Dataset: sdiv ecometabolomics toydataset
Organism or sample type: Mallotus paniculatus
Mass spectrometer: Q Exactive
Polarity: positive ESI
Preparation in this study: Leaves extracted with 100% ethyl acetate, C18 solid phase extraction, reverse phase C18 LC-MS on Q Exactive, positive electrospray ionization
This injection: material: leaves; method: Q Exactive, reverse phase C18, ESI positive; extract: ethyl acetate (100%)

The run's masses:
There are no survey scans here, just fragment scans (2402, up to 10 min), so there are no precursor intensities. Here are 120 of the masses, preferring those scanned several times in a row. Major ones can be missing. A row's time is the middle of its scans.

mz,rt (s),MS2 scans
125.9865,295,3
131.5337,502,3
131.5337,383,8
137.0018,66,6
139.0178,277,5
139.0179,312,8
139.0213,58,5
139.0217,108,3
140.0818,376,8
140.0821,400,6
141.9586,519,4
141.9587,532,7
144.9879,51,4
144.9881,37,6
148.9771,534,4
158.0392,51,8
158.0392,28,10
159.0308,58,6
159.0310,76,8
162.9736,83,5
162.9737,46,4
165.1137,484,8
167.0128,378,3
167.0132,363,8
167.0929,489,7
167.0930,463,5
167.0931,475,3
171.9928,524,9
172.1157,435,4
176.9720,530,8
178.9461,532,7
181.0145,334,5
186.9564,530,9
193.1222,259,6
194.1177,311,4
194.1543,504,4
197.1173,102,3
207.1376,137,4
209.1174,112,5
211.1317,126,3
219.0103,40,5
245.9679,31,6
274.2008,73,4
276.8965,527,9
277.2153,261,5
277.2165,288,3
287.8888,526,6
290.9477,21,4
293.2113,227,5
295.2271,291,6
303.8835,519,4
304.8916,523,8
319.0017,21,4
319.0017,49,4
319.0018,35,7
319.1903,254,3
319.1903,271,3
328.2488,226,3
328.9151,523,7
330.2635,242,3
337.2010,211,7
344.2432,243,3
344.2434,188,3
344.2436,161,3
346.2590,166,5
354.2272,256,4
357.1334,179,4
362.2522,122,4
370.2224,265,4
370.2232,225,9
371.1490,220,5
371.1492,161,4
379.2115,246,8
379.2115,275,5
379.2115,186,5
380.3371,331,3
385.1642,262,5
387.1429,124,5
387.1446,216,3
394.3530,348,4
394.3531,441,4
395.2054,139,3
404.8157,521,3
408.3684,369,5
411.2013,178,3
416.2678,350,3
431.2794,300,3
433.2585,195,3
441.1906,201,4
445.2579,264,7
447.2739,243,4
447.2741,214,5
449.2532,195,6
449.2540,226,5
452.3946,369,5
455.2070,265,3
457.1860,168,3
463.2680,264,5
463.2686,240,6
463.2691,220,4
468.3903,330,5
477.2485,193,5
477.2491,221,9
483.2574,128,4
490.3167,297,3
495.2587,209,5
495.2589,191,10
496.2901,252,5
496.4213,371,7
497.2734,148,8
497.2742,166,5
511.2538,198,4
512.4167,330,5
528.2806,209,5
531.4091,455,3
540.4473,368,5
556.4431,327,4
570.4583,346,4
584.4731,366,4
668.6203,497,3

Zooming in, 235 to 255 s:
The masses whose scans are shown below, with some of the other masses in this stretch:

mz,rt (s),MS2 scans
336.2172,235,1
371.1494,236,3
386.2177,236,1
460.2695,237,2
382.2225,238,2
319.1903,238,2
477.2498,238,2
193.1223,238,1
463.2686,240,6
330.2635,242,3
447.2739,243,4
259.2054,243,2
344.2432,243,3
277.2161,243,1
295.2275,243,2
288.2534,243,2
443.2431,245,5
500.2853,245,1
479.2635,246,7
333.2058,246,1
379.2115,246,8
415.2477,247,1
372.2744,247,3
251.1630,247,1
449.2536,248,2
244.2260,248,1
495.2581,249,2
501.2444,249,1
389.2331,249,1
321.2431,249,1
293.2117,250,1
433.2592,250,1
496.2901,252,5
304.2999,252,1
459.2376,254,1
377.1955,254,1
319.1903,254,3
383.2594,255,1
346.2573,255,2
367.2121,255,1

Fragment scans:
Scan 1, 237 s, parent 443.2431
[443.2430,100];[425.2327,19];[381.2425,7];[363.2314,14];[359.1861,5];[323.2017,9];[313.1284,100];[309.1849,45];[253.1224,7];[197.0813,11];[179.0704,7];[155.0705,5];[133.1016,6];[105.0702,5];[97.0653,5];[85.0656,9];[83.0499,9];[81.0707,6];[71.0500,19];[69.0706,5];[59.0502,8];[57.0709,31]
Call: Best ion formula, uncertain: C26H35O6+. (p = 0.63).
Fragment ions:
  m/z 57.0709 C4H9+
  m/z 59.0502 C3H7O+
  m/z 69.0706 C5H9+
  m/z 71.0500 C4H7O+
  m/z 81.0707 C6H9+
  m/z 83.0499 C5H7O+
  m/z 85.0656 C5H9O+
  m/z 97.0653 C6H9O+
  m/z 105.0702 C8H9+
  m/z 133.1016 C10H13+
  m/z 155.0705 C8H11O3+
  m/z 179.0704 C10H11O3+
  m/z 197.0813 C10H13O4+
  m/z 253.1224 C17H17O2+
  m/z 309.1849 C21H25O2+
  m/z 323.2017 C22H27O2+
  m/z 359.1861 C21H27O5+
  m/z 363.2314 C25H31O2+
  m/z 381.2425 C25H33O3+
  m/z 425.2327 C26H33O5+
  m/z 443.2430 C26H35O6+ (precursor)

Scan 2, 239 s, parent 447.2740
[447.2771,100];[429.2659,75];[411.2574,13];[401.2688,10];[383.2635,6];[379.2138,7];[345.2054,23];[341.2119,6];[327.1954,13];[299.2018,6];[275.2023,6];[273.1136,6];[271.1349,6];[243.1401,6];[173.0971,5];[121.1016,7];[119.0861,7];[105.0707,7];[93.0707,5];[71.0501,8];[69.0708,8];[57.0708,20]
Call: Composition C26H39O6+; not identified further. (p = 1.00).
Fragment ions:
  m/z 57.0708 C4H9+
  m/z 69.0708 C5H9+
  m/z 71.0501 C4H7O+
  m/z 93.0707 C7H9+
  m/z 105.0707 C8H9+
  m/z 119.0861 C9H11+
  m/z 121.1016 C9H13+
  m/z 173.0971 C12H13O+
  m/z 243.1401 C16H19O2+
  m/z 271.1349 C17H19O3+
  m/z 273.1136 C16H17O4+
  m/z 275.2023 C18H27O2+
  m/z 299.2018 C20H27O2+
  m/z 327.1954 C21H27O3+
  m/z 341.2119 C22H29O3+
  m/z 345.2054 C21H29O4+
  m/z 379.2138 C21H31O6+
  m/z 401.2688 C25H37O4+
  m/z 429.2659 C26H37O5+
  m/z 447.2771 C26H39O6+ (precursor)

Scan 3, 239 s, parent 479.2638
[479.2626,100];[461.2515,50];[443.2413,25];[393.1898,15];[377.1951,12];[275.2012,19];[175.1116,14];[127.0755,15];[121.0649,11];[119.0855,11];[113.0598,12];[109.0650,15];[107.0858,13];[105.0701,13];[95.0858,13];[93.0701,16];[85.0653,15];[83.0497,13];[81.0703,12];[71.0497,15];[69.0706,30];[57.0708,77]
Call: Composition C26H39O8+; not identified further. (p = 0.97).
Fragment ions:
  m/z 57.0708 C4H9+
  m/z 69.0706 C5H9+
  m/z 71.0497 C4H7O+
  m/z 81.0703 C6H9+
  m/z 83.0497 C5H7O+
  m/z 85.0653 C5H9O+
  m/z 93.0701 C7H9+
  m/z 95.0858 C7H11+
  m/z 105.0701 C8H9+
  m/z 107.0858 C8H11+
  m/z 109.0650 C7H9O+
  m/z 113.0598 C6H9O2+
  m/z 119.0855 C9H11+
  m/z 121.0649 C8H9O+
  m/z 127.0755 C7H11O2+
  m/z 175.1116 C12H15O+
  m/z 275.2012 C18H27O2+
  m/z 377.1951 C21H29O6+
  m/z 393.1898 C21H29O7+
  m/z 443.2413 C26H35O6+
  m/z 479.2626 C26H39O8+ (precursor)

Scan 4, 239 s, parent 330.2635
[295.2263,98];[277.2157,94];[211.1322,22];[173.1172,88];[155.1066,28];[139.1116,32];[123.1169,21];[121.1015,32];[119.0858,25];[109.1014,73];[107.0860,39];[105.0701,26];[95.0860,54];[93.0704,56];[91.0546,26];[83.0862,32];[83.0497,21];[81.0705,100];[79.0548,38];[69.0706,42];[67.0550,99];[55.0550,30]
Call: Likely formula C18H32O4 ([M+NH4]+, ion C18H36NO4+). (p = 0.99).
Fragment ions:
  m/z 55.0550 C4H7+
  m/z 67.0550 C5H7+
  m/z 69.0706 C5H9+
  m/z 79.0548 C6H7+
  m/z 81.0705 C6H9+
  m/z 83.0497 C5H7O+
  m/z 83.0862 C6H11+
  m/z 91.0546 C7H7+
  m/z 93.0704 C7H9+
  m/z 95.0860 C7H11+
  m/z 105.0701 C8H9+
  m/z 107.0860 C8H11+
  m/z 109.1014 C8H13+
  m/z 119.0858 C9H11+
  m/z 121.1015 C9H13+
  m/z 123.1169 C9H15+
  m/z 139.1116 C9H15O+
  m/z 155.1066 C9H15O2+
  m/z 173.1172 C9H17O3+
  m/z 277.2157 C18H29O2+
  m/z 295.2263 C18H31O3+

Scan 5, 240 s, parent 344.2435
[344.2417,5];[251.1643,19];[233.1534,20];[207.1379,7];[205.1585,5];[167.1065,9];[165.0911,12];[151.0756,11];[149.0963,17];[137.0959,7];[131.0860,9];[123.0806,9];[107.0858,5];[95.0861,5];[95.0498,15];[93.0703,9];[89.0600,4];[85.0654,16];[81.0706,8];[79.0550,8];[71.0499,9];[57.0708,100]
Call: Likely formula C18H30O5 ([M+NH4]+, ion C18H34NO5+). (p = 0.94).
Fragment ions:
  m/z 57.0708 C4H9+
  m/z 71.0499 C4H7O+
  m/z 79.0550 C6H7+
  m/z 81.0706 C6H9+
  m/z 85.0654 C5H9O+
  m/z 93.0703 C7H9+
  m/z 95.0498 C6H7O+
  m/z 95.0861 C7H11+
  m/z 107.0858 C8H11+
  m/z 123.0806 C8H11O+
  m/z 131.0860 C10H11+
  m/z 137.0959 C9H13O+
  m/z 149.0963 C10H13O+
  m/z 151.0756 C9H11O2+
  m/z 165.0911 C10H13O2+
  m/z 167.1065 C10H15O2+
  m/z 233.1534 C15H21O2+
  m/z 251.1643 C15H23O3+
  m/z 344.2417 C18H34NO5+ (precursor)

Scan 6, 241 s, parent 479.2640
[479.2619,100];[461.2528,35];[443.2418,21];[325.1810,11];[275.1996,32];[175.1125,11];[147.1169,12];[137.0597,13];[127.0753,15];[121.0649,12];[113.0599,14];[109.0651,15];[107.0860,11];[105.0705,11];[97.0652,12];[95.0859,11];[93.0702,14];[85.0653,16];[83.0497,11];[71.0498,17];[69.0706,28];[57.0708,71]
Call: Composition C26H39O8+; not identified further. (p = 0.97).
Fragment ions:
  m/z 57.0708 C4H9+
  m/z 69.0706 C5H9+
  m/z 71.0498 C4H7O+
  m/z 83.0497 C5H7O+
  m/z 85.0653 C5H9O+
  m/z 93.0702 C7H9+
  m/z 95.0859 C7H11+
  m/z 97.0652 C6H9O+
  m/z 105.0705 C8H9+
  m/z 107.0860 C8H11+
  m/z 109.0651 C7H9O+
  m/z 113.0599 C6H9O2+
  m/z 121.0649 C8H9O+
  m/z 127.0753 C7H11O2+
  m/z 137.0597 C8H9O2+
  m/z 147.1169 C11H15+
  m/z 175.1125 C12H15O+
  m/z 443.2418 C26H35O6+
  m/z 461.2528 C26H37O7+
  m/z 479.2619 C26H39O8+ (precursor)

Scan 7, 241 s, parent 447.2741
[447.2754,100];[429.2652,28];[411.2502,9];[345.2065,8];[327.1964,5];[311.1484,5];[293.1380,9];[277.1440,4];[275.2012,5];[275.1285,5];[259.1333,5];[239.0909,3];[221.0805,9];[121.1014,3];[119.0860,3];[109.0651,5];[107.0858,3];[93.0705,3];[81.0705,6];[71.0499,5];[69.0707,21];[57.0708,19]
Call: Composition C26H39O6+; not identified further. (p = 0.98).
Fragment ions:
  m/z 57.0708 C4H9+
  m/z 69.0707 C5H9+
  m/z 71.0499 C4H7O+
  m/z 81.0705 C6H9+
  m/z 93.0705 C7H9+
  m/z 107.0858 C8H11+
  m/z 109.0651 C7H9O+
  m/z 119.0860 C9H11+
  m/z 121.1014 C9H13+
  m/z 221.0805 C12H13O4+
  m/z 239.0909 C12H15O5+
  m/z 259.1333 C16H19O3+
  m/z 275.1285 C16H19O4+
  m/z 275.2012 C18H27O2+
  m/z 277.1440 C16H21O4+
  m/z 293.1380 C16H21O5+
  m/z 311.1484 C16H23O6+
  m/z 327.1964 C21H27O3+
  m/z 345.2065 C21H29O4+
  m/z 429.2652 C26H37O5+
  m/z 447.2754 C26H39O6+ (precursor)

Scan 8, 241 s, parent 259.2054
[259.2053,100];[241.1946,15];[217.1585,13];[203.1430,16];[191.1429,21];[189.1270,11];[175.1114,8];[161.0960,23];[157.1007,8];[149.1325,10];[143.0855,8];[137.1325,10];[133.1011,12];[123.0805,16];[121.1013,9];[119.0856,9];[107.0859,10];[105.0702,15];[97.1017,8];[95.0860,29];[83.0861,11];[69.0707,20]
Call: Composition C18H27O+; not identified further. (p = 1.00).
Fragment ions:
  m/z 69.0707 C5H9+
  m/z 83.0861 C6H11+
  m/z 95.0860 C7H11+
  m/z 97.1017 C7H13+
  m/z 105.0702 C8H9+
  m/z 107.0859 C8H11+
  m/z 119.0856 C9H11+
  m/z 121.1013 C9H13+
  m/z 123.0805 C8H11O+
  m/z 133.1011 C10H13+
  m/z 137.1325 C10H17+
  m/z 143.0855 C11H11+
  m/z 149.1325 C11H17+
  m/z 157.1007 C12H13+
  m/z 161.0960 C11H13O+
  m/z 175.1114 C12H15O+
  m/z 189.1270 C13H17O+
  m/z 191.1429 C13H19O+
  m/z 203.1430 C14H19O+
  m/z 217.1585 C15H21O+
  m/z 241.1946 C18H25+
  m/z 259.2053 C18H27O+ (precursor)

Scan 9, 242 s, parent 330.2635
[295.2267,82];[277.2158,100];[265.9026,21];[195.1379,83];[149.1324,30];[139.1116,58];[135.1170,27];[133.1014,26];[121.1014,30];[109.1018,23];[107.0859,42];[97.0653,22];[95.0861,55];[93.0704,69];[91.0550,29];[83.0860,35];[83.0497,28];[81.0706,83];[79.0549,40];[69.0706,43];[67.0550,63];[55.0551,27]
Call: Likely formula C18H32O4 ([M+NH4]+, ion C18H36NO4+). (p = 0.91).
Fragment ions:
  m/z 55.0551 C4H7+
  m/z 67.0550 C5H7+
  m/z 69.0706 C5H9+
  m/z 79.0549 C6H7+
  m/z 81.0706 C6H9+
  m/z 83.0497 C5H7O+
  m/z 83.0860 C6H11+
  m/z 91.0550 C7H7+
  m/z 93.0704 C7H9+
  m/z 95.0861 C7H11+
  m/z 97.0653 C6H9O+
  m/z 107.0859 C8H11+
  m/z 109.1018 C8H13+
  m/z 121.1014 C9H13+
  m/z 133.1014 C10H13+
  m/z 135.1170 C10H15+
  m/z 139.1116 C9H15O+
  m/z 149.1324 C11H17+
  m/z 277.2158 C18H29O2+
  m/z 295.2267 C18H31O3+

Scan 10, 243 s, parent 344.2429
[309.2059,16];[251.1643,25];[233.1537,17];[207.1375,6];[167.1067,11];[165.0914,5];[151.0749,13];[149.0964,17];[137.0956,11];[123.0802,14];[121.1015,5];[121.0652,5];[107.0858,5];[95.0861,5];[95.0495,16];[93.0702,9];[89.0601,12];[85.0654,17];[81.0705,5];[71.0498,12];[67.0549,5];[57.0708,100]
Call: Likely formula C18H30O5 ([M+NH4]+, ion C18H34NO5+). (p = 0.94).
Fragment ions:
  m/z 57.0708 C4H9+
  m/z 67.0549 C5H7+
  m/z 71.0498 C4H7O+
  m/z 81.0705 C6H9+
  m/z 85.0654 C5H9O+
  m/z 93.0702 C7H9+
  m/z 95.0495 C6H7O+
  m/z 95.0861 C7H11+
  m/z 107.0858 C8H11+
  m/z 121.0652 C8H9O+
  m/z 121.1015 C9H13+
  m/z 123.0802 C8H11O+
  m/z 137.0956 C9H13O+
  m/z 149.0964 C10H13O+
  m/z 151.0749 C9H11O2+
  m/z 165.0914 C10H13O2+
  m/z 167.1067 C10H15O2+
  m/z 233.1537 C15H21O2+
  m/z 251.1643 C15H23O3+
  m/z 309.2059 C18H29O4+

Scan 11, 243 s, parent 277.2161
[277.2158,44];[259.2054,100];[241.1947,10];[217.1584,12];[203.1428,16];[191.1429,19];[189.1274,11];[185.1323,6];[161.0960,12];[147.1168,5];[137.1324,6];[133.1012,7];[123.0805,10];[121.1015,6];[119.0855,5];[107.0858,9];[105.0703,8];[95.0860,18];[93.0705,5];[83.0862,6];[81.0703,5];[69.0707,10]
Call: Comes out with scan 4, and together they fit one molecule, C18H32O4, as [M+NH4]+ there and [M+H-2H2O]+ here. That would make the ion C18H29O2+.
Fragment ions:
  m/z 69.0707 C5H9+
  m/z 81.0703 C6H9+
  m/z 83.0862 C6H11+
  m/z 93.0705 C7H9+
  m/z 95.0860 C7H11+
  m/z 105.0703 C8H9+
  m/z 107.0858 C8H11+
  m/z 119.0855 C9H11+
  m/z 121.1015 C9H13+
  m/z 123.0805 C8H11O+
  m/z 133.1012 C10H13+
  m/z 137.1324 C10H17+
  m/z 147.1168 C11H15+
  m/z 161.0960 C11H13O+
  m/z 189.1274 C13H17O+
  m/z 191.1429 C13H19O+
  m/z 203.1428 C14H19O+
  m/z 217.1584 C15H21O+
  m/z 241.1947 C18H25+
  m/z 259.2054 C18H27O+
  m/z 277.2158 C18H29O2+ (precursor)

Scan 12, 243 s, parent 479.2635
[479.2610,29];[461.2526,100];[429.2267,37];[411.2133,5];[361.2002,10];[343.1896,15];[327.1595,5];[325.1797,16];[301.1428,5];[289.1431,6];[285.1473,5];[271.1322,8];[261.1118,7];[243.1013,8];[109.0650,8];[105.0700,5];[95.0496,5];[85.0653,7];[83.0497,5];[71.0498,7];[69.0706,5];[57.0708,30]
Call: Best ion formula, uncertain: C26H39O8+. (p = 0.83).
Fragment ions:
  m/z 57.0708 C4H9+
  m/z 69.0706 C5H9+
  m/z 71.0498 C4H7O+
  m/z 83.0497 C5H7O+
  m/z 85.0653 C5H9O+
  m/z 95.0496 C6H7O+
  m/z 105.0700 C8H9+
  m/z 109.0650 C7H9O+
  m/z 243.1013 C15H15O3+
  m/z 261.1118 C15H17O4+
  m/z 271.1322 C17H19O3+
  m/z 289.1431 C17H21O4+
  m/z 301.1428 C18H21O4+
  m/z 343.1896 C21H27O4+
  m/z 361.2002 C21H29O5+
  m/z 429.2267 C25H33O6+
  m/z 461.2526 C26H37O7+
  m/z 479.2610 C26H39O8+ (precursor)

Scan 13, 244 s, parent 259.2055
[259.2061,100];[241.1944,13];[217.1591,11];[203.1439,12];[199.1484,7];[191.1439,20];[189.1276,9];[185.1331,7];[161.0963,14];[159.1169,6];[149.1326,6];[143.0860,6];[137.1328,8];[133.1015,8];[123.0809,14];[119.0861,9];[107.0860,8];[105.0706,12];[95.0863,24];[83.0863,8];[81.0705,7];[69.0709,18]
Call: Composition C18H27O+; not identified further. (p = 1.00).
Fragment ions:
  m/z 69.0709 C5H9+
  m/z 81.0705 C6H9+
  m/z 83.0863 C6H11+
  m/z 95.0863 C7H11+
  m/z 105.0706 C8H9+
  m/z 107.0860 C8H11+
  m/z 119.0861 C9H11+
  m/z 123.0809 C8H11O+
  m/z 133.1015 C10H13+
  m/z 137.1328 C10H17+
  m/z 143.0860 C11H11+
  m/z 149.1326 C11H17+
  m/z 159.1169 C12H15+
  m/z 161.0963 C11H13O+
  m/z 185.1331 C14H17+
  m/z 189.1276 C13H17O+
  m/z 191.1439 C13H19O+
  m/z 199.1484 C15H19+
  m/z 203.1439 C14H19O+
  m/z 217.1591 C15H21O+
  m/z 241.1944 C18H25+
  m/z 259.2061 C18H27O+ (precursor)

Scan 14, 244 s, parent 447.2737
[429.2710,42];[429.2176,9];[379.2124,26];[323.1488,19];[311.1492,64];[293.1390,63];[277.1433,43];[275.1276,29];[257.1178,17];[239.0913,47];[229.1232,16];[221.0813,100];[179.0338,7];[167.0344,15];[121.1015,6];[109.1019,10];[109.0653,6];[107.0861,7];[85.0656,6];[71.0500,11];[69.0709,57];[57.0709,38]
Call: Ranked ion formulas (unconfirmed): C26H39O6+, score 0.80. Top candidate: [M+H]+ of C26H38O6. Under C26H39O6+: peaks explained: 379.2124 C21H31O6+, 323.1488 C17H23O6+, 311.1492 C16H23O6+, 293.1390 C16H21O5+, 277.1433 C16H21O4+, 275.1276 C16H19O4+, 257.1178 C16H17O3+, 239.0913 C12H15O5+, 229.1232 C15H17O2+, 221.0813 C12H13O4+, 179.0338 C9H7O4+, 167.0344 C8H7O4+, 121.1015 C9H13+, 109.1019 C8H13+, 109.0653 C7H9O+, 107.0861 C8H11+, 85.0656 C5H9O+, 71.0500 C4H7O+, 69.0709 C5H9+, 57.0709 C4H9+. Neutral losses: C5H8 to 379.2124.

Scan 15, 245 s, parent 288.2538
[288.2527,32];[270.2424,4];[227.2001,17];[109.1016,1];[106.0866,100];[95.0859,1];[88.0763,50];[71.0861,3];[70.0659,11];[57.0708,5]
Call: Level 2: Lauryl diethanolamide | C16H33NO3 | [M+H]+ | CCCCCCCCCCCC(=O)N(CCO)CCO Chain, branch and double-bond positions are not determined. Belongs to Fatty Acyls.
Fragment ions:
  m/z 57.0708 C4H9+
  m/z 70.0659 C4H8N+
  m/z 71.0861 C5H11+
  m/z 88.0763 C4H10NO+
  m/z 95.0859 C7H11+
  m/z 106.0866 C4H12NO2+
  m/z 109.1016 C8H13+
  m/z 227.2001 C14H27O2+
  m/z 270.2424 C16H32NO2+
  m/z 288.2527 C16H34NO3+ (precursor)

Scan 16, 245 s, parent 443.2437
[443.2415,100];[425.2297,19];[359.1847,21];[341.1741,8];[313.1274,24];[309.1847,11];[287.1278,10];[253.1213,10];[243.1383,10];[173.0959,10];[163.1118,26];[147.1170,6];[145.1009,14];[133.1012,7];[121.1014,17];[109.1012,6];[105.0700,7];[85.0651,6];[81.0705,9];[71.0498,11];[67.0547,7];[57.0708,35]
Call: Best ion formula, uncertain: C26H35O6+. (p = 0.61).
Fragment ions:
  m/z 57.0708 C4H9+
  m/z 67.0547 C5H7+
  m/z 71.0498 C4H7O+
  m/z 81.0705 C6H9+
  m/z 85.0651 C5H9O+
  m/z 105.0700 C8H9+
  m/z 109.1012 C8H13+
  m/z 121.1014 C9H13+
  m/z 133.1012 C10H13+
  m/z 145.1009 C11H13+
  m/z 147.1170 C11H15+
  m/z 163.1118 C11H15O+
  m/z 173.0959 C12H13O+
  m/z 243.1383 C16H19O2+
  m/z 287.1278 C17H19O4+
  m/z 309.1847 C21H25O2+
  m/z 341.1741 C21H25O4+
  m/z 359.1847 C21H27O5+
  m/z 443.2415 C26H35O6+ (precursor)

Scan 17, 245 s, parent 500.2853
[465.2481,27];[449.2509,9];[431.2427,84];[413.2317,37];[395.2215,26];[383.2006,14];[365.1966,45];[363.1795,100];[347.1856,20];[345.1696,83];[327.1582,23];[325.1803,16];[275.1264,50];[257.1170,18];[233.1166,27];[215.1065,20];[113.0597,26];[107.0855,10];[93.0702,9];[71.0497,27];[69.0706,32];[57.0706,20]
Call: Neutral losses: H2O + NH3 to 465.2481. Small ions: 107.0855 C8H11+, 93.0702 C7H9+, 71.0497 C4H7O+, 69.0706 C5H9+, 57.0706 C4H9+.

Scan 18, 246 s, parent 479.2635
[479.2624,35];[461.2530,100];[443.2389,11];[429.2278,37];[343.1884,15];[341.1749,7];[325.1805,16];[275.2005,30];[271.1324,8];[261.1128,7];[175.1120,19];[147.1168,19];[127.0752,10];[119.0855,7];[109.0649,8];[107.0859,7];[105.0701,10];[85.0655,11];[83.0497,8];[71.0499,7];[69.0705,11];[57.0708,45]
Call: Best ion formula, uncertain: C26H39O8+. (p = 0.83).
Fragment ions:
  m/z 57.0708 C4H9+
  m/z 69.0705 C5H9+
  m/z 71.0499 C4H7O+
  m/z 83.0497 C5H7O+
  m/z 85.0655 C5H9O+
  m/z 105.0701 C8H9+
  m/z 107.0859 C8H11+
  m/z 109.0649 C7H9O+
  m/z 119.0855 C9H11+
  m/z 127.0752 C7H11O2+
  m/z 147.1168 C11H15+
  m/z 175.1120 C12H15O+
  m/z 261.1128 C15H17O4+
  m/z 271.1324 C17H19O3+
  m/z 275.2005 C18H27O2+
  m/z 429.2278 C25H33O6+
  m/z 461.2530 C26H37O7+
  m/z 479.2624 C26H39O8+ (precursor)

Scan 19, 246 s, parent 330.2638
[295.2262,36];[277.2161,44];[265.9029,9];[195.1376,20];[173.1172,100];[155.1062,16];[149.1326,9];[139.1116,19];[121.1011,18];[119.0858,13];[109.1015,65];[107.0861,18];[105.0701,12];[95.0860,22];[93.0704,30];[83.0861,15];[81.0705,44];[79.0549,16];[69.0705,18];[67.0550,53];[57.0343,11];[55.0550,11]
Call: Composition C18H36NO4+; not identified further. (p = 1.00).
Fragment ions:
  m/z 55.0550 C4H7+
  m/z 57.0343 C3H5O+
  m/z 67.0550 C5H7+
  m/z 69.0705 C5H9+
  m/z 79.0549 C6H7+
  m/z 81.0705 C6H9+
  m/z 83.0861 C6H11+
  m/z 93.0704 C7H9+
  m/z 95.0860 C7H11+
  m/z 105.0701 C8H9+
  m/z 107.0861 C8H11+
  m/z 109.1015 C8H13+
  m/z 119.0858 C9H11+
  m/z 121.1011 C9H13+
  m/z 139.1116 C9H15O+
  m/z 149.1326 C11H17+
  m/z 155.1062 C9H15O2+
  m/z 173.1172 C9H17O3+
  m/z 277.2161 C18H29O2+
  m/z 295.2262 C18H31O3+

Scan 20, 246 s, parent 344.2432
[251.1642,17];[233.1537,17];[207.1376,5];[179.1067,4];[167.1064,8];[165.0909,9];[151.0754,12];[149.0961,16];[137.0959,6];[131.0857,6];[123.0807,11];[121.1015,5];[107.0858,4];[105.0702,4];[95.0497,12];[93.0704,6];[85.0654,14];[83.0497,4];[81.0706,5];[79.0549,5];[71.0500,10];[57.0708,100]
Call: Composition C18H34NO5+; not identified further. (p = 0.95).
Fragment ions:
  m/z 57.0708 C4H9+
  m/z 71.0500 C4H7O+
  m/z 79.0549 C6H7+
  m/z 81.0706 C6H9+
  m/z 85.0654 C5H9O+
  m/z 93.0704 C7H9+
  m/z 95.0497 C6H7O+
  m/z 105.0702 C8H9+
  m/z 107.0858 C8H11+
  m/z 121.1015 C9H13+
  m/z 123.0807 C8H11O+
  m/z 131.0857 C10H11+
  m/z 137.0959 C9H13O+
  m/z 149.0961 C10H13O+
  m/z 151.0754 C9H11O2+
  m/z 165.0909 C10H13O2+
  m/z 167.1064 C10H15O2+
  m/z 179.1067 C11H15O2+
  m/z 233.1537 C15H21O2+
  m/z 251.1642 C15H23O3+

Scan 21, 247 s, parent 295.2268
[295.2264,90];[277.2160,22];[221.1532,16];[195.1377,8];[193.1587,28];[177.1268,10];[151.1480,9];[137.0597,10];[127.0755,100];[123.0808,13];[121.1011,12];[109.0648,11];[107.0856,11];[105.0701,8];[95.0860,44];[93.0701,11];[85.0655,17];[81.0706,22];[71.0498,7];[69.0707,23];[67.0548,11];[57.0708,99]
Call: Comes out with scan 4, and together they fit one molecule, C18H32O4, as [M+NH4]+ there and [M+H-H2O]+ here. The ion is then C18H31O3+.
Fragment ions:
  m/z 57.0708 C4H9+
  m/z 67.0548 C5H7+
  m/z 69.0707 C5H9+
  m/z 71.0498 C4H7O+
  m/z 81.0706 C6H9+
  m/z 85.0655 C5H9O+
  m/z 93.0701 C7H9+
  m/z 95.0860 C7H11+
  m/z 105.0701 C8H9+
  m/z 107.0856 C8H11+
  m/z 109.0648 C7H9O+
  m/z 121.1011 C9H13+
  m/z 123.0808 C8H11O+
  m/z 127.0755 C7H11O2+
  m/z 137.0597 C8H9O2+
  m/z 151.1480 C11H19+
  m/z 177.1268 C12H17O+
  m/z 193.1587 C13H21O+
  m/z 195.1377 C12H19O2+
  m/z 221.1532 C14H21O2+
  m/z 277.2160 C18H29O2+
  m/z 295.2264 C18H31O3+ (precursor)

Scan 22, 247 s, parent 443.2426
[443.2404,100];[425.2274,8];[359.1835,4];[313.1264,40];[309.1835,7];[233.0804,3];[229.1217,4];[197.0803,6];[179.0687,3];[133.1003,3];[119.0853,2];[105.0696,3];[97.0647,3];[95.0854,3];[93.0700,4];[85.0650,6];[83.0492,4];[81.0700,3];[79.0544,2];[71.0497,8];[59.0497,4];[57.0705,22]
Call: Small ions: 105.0696 C8H9+, 95.0854 C7H11+, 93.0700 C7H9+, 81.0700 C6H9+, 71.0497 C4H7O+, 59.0497 C3H7O+, 57.0705 C4H9+.

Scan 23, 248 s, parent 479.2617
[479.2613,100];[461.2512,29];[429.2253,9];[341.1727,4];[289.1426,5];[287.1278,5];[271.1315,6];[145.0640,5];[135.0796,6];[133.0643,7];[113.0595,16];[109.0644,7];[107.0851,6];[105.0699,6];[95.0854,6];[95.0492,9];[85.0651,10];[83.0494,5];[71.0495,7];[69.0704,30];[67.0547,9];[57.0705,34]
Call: Ranked ion formulas (unconfirmed): C24H40NaO8+, score 0.63. Top candidate: [M+Na]+ of C24H40O8. Under C24H40NaO8+: peaks explained: 461.2512 C24H38NaO7+, 289.1426 C15H22NaO4+, 287.1278 C15H20NaO4+, 271.1315 C15H20NaO3+, 133.0643 C9H9O+, 113.0595 C6H9O2+, 109.0644 C7H9O+, 107.0851 C8H11+, 105.0699 C8H9+, 95.0854 C7H11+, 95.0492 C6H7O+, 85.0651 C5H9O+, 83.0494 C5H7O+, 71.0495 C4H7O+, 69.0704 C5H9+, 67.0547 C5H7+, 57.0705 C4H9+. Neutral losses: H2O to 461.2512.

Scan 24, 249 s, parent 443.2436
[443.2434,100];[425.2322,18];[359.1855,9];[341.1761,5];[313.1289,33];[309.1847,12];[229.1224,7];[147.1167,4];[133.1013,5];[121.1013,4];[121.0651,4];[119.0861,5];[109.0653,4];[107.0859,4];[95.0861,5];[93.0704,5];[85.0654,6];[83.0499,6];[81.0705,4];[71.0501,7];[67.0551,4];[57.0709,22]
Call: Best ion formula, uncertain: C26H35O6+. (p = 0.63).
Fragment ions:
  m/z 57.0709 C4H9+
  m/z 67.0551 C5H7+
  m/z 71.0501 C4H7O+
  m/z 81.0705 C6H9+
  m/z 83.0499 C5H7O+
  m/z 85.0654 C5H9O+
  m/z 93.0704 C7H9+
  m/z 95.0861 C7H11+
  m/z 107.0859 C8H11+
  m/z 109.0653 C7H9O+
  m/z 119.0861 C9H11+
  m/z 121.0651 C8H9O+
  m/z 121.1013 C9H13+
  m/z 133.1013 C10H13+
  m/z 147.1167 C11H15+
  m/z 229.1224 C15H17O2+
  m/z 309.1847 C21H25O2+
  m/z 341.1761 C21H25O4+
  m/z 359.1855 C21H27O5+
  m/z 425.2322 C26H33O5+
  m/z 443.2434 C26H35O6+ (precursor)

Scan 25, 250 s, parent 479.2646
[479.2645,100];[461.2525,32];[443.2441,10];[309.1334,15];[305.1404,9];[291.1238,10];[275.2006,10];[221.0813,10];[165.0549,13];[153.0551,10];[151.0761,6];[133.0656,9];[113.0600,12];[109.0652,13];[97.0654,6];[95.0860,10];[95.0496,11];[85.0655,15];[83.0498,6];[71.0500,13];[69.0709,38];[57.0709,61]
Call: Composition C26H39O8+; not identified further. (p = 0.99).
Fragment ions:
  m/z 57.0709 C4H9+
  m/z 69.0709 C5H9+
  m/z 71.0500 C4H7O+
  m/z 83.0498 C5H7O+
  m/z 85.0655 C5H9O+
  m/z 95.0496 C6H7O+
  m/z 95.0860 C7H11+
  m/z 97.0654 C6H9O+
  m/z 109.0652 C7H9O+
  m/z 113.0600 C6H9O2+
  m/z 133.0656 C9H9O+
  m/z 151.0761 C9H11O2+
  m/z 153.0551 C8H9O3+
  m/z 165.0549 C9H9O3+
  m/z 221.0813 C12H13O4+
  m/z 275.2006 C18H27O2+
  m/z 291.1238 C16H19O5+
  m/z 305.1404 C17H21O5+
  m/z 309.1334 C16H21O6+
  m/z 443.2441 C26H35O6+
  m/z 461.2525 C26H37O7+
  m/z 479.2645 C26H39O8+ (precursor)

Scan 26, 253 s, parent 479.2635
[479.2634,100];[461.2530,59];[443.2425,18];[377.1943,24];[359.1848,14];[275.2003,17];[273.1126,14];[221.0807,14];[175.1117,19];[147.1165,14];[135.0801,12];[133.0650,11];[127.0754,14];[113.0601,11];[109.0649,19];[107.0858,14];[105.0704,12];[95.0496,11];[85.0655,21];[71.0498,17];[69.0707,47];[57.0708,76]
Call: Composition C26H39O8+; not identified further. (p = 0.99).
Fragment ions:
  m/z 57.0708 C4H9+
  m/z 69.0707 C5H9+
  m/z 71.0498 C4H7O+
  m/z 85.0655 C5H9O+
  m/z 95.0496 C6H7O+
  m/z 105.0704 C8H9+
  m/z 107.0858 C8H11+
  m/z 109.0649 C7H9O+
  m/z 113.0601 C6H9O2+
  m/z 127.0754 C7H11O2+
  m/z 133.0650 C9H9O+
  m/z 135.0801 C9H11O+
  m/z 147.1165 C11H15+
  m/z 175.1117 C12H15O+
  m/z 221.0807 C12H13O4+
  m/z 273.1126 C16H17O4+
  m/z 275.2003 C18H27O2+
  m/z 359.1848 C21H27O5+
  m/z 443.2425 C26H35O6+
  m/z 461.2530 C26H37O7+
  m/z 479.2634 C26H39O8+ (precursor)

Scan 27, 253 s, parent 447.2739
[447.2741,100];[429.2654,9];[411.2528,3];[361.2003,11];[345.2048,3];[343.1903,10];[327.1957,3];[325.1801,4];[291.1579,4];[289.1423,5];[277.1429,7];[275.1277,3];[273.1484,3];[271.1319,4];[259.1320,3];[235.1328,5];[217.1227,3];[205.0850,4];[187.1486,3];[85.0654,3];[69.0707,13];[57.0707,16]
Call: Best ion formula, uncertain: C26H39O6+. (p = 0.83).
Fragment ions:
  m/z 57.0707 C4H9+
  m/z 69.0707 C5H9+
  m/z 85.0654 C5H9O+
  m/z 187.1486 C14H19+
  m/z 217.1227 C14H17O2+
  m/z 235.1328 C14H19O3+
  m/z 259.1320 C16H19O3+
  m/z 273.1484 C17H21O3+
  m/z 275.1277 C16H19O4+
  m/z 277.1429 C16H21O4+
  m/z 327.1957 C21H27O3+
  m/z 343.1903 C21H27O4+
  m/z 361.2003 C21H29O5+
  m/z 411.2528 C26H35O4+
  m/z 429.2654 C26H37O5+
  m/z 447.2741 C26H39O6+ (precursor)

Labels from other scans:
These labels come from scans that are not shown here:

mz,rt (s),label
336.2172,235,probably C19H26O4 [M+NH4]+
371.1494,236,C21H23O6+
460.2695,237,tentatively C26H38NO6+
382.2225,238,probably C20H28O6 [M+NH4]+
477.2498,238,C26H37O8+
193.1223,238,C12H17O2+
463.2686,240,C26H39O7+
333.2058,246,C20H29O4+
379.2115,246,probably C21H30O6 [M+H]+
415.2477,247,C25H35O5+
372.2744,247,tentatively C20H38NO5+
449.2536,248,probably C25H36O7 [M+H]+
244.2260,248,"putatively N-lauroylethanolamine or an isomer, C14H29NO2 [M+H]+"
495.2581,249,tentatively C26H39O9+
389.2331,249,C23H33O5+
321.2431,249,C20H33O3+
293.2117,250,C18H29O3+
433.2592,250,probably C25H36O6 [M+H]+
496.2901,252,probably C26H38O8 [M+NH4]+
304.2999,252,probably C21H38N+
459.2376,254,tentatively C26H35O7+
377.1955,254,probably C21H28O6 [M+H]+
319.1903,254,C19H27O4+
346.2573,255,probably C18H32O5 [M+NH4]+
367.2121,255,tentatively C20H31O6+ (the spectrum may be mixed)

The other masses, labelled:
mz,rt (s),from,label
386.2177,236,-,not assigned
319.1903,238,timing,probably [M+H]+ of the molecule that gives 336.2172 (C19H26O4)
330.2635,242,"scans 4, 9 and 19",probably C18H32O4 [M+NH4]+
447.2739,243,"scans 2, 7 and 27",C26H39O6+
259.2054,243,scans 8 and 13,C18H27O+
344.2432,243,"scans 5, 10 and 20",probably C18H30O5 [M+NH4]+
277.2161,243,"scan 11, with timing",probably [M+H-2H2O]+ of the molecule that gives 330.2635 (C18H32O4)
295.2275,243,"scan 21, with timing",probably [M+H-H2O]+ of the molecule that gives 330.2635 (C18H32O4)
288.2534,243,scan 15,"putatively Lauryl diethanolamide or an isomer, C16H33NO3 [M+H]+, usually a lab contaminant"
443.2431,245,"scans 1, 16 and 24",tentatively C26H35O6+
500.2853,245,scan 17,not assigned
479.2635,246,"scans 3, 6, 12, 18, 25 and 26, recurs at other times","C26H39O8+ (perhaps background, or a peak's tail)"
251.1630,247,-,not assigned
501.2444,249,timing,probably [M+Na]+ of the molecule that gives 496.2901 (C26H38O8)
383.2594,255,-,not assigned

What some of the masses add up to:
- At 235 s, 2 masses probably come from one molecule, C19H26O4: 336.2172 [M+NH4]+ and 319.1903 [M+H]+.
- At 242 s, 3 masses probably come from one molecule, C18H32O4: 330.2635 [M+NH4]+, 295.2275 [M+H-H2O]+ and 277.2161 [M+H-2H2O]+.
- At 252 s, 2 masses probably come from one molecule, C26H38O8: 496.2901 [M+NH4]+ and 501.2444 [M+Na]+.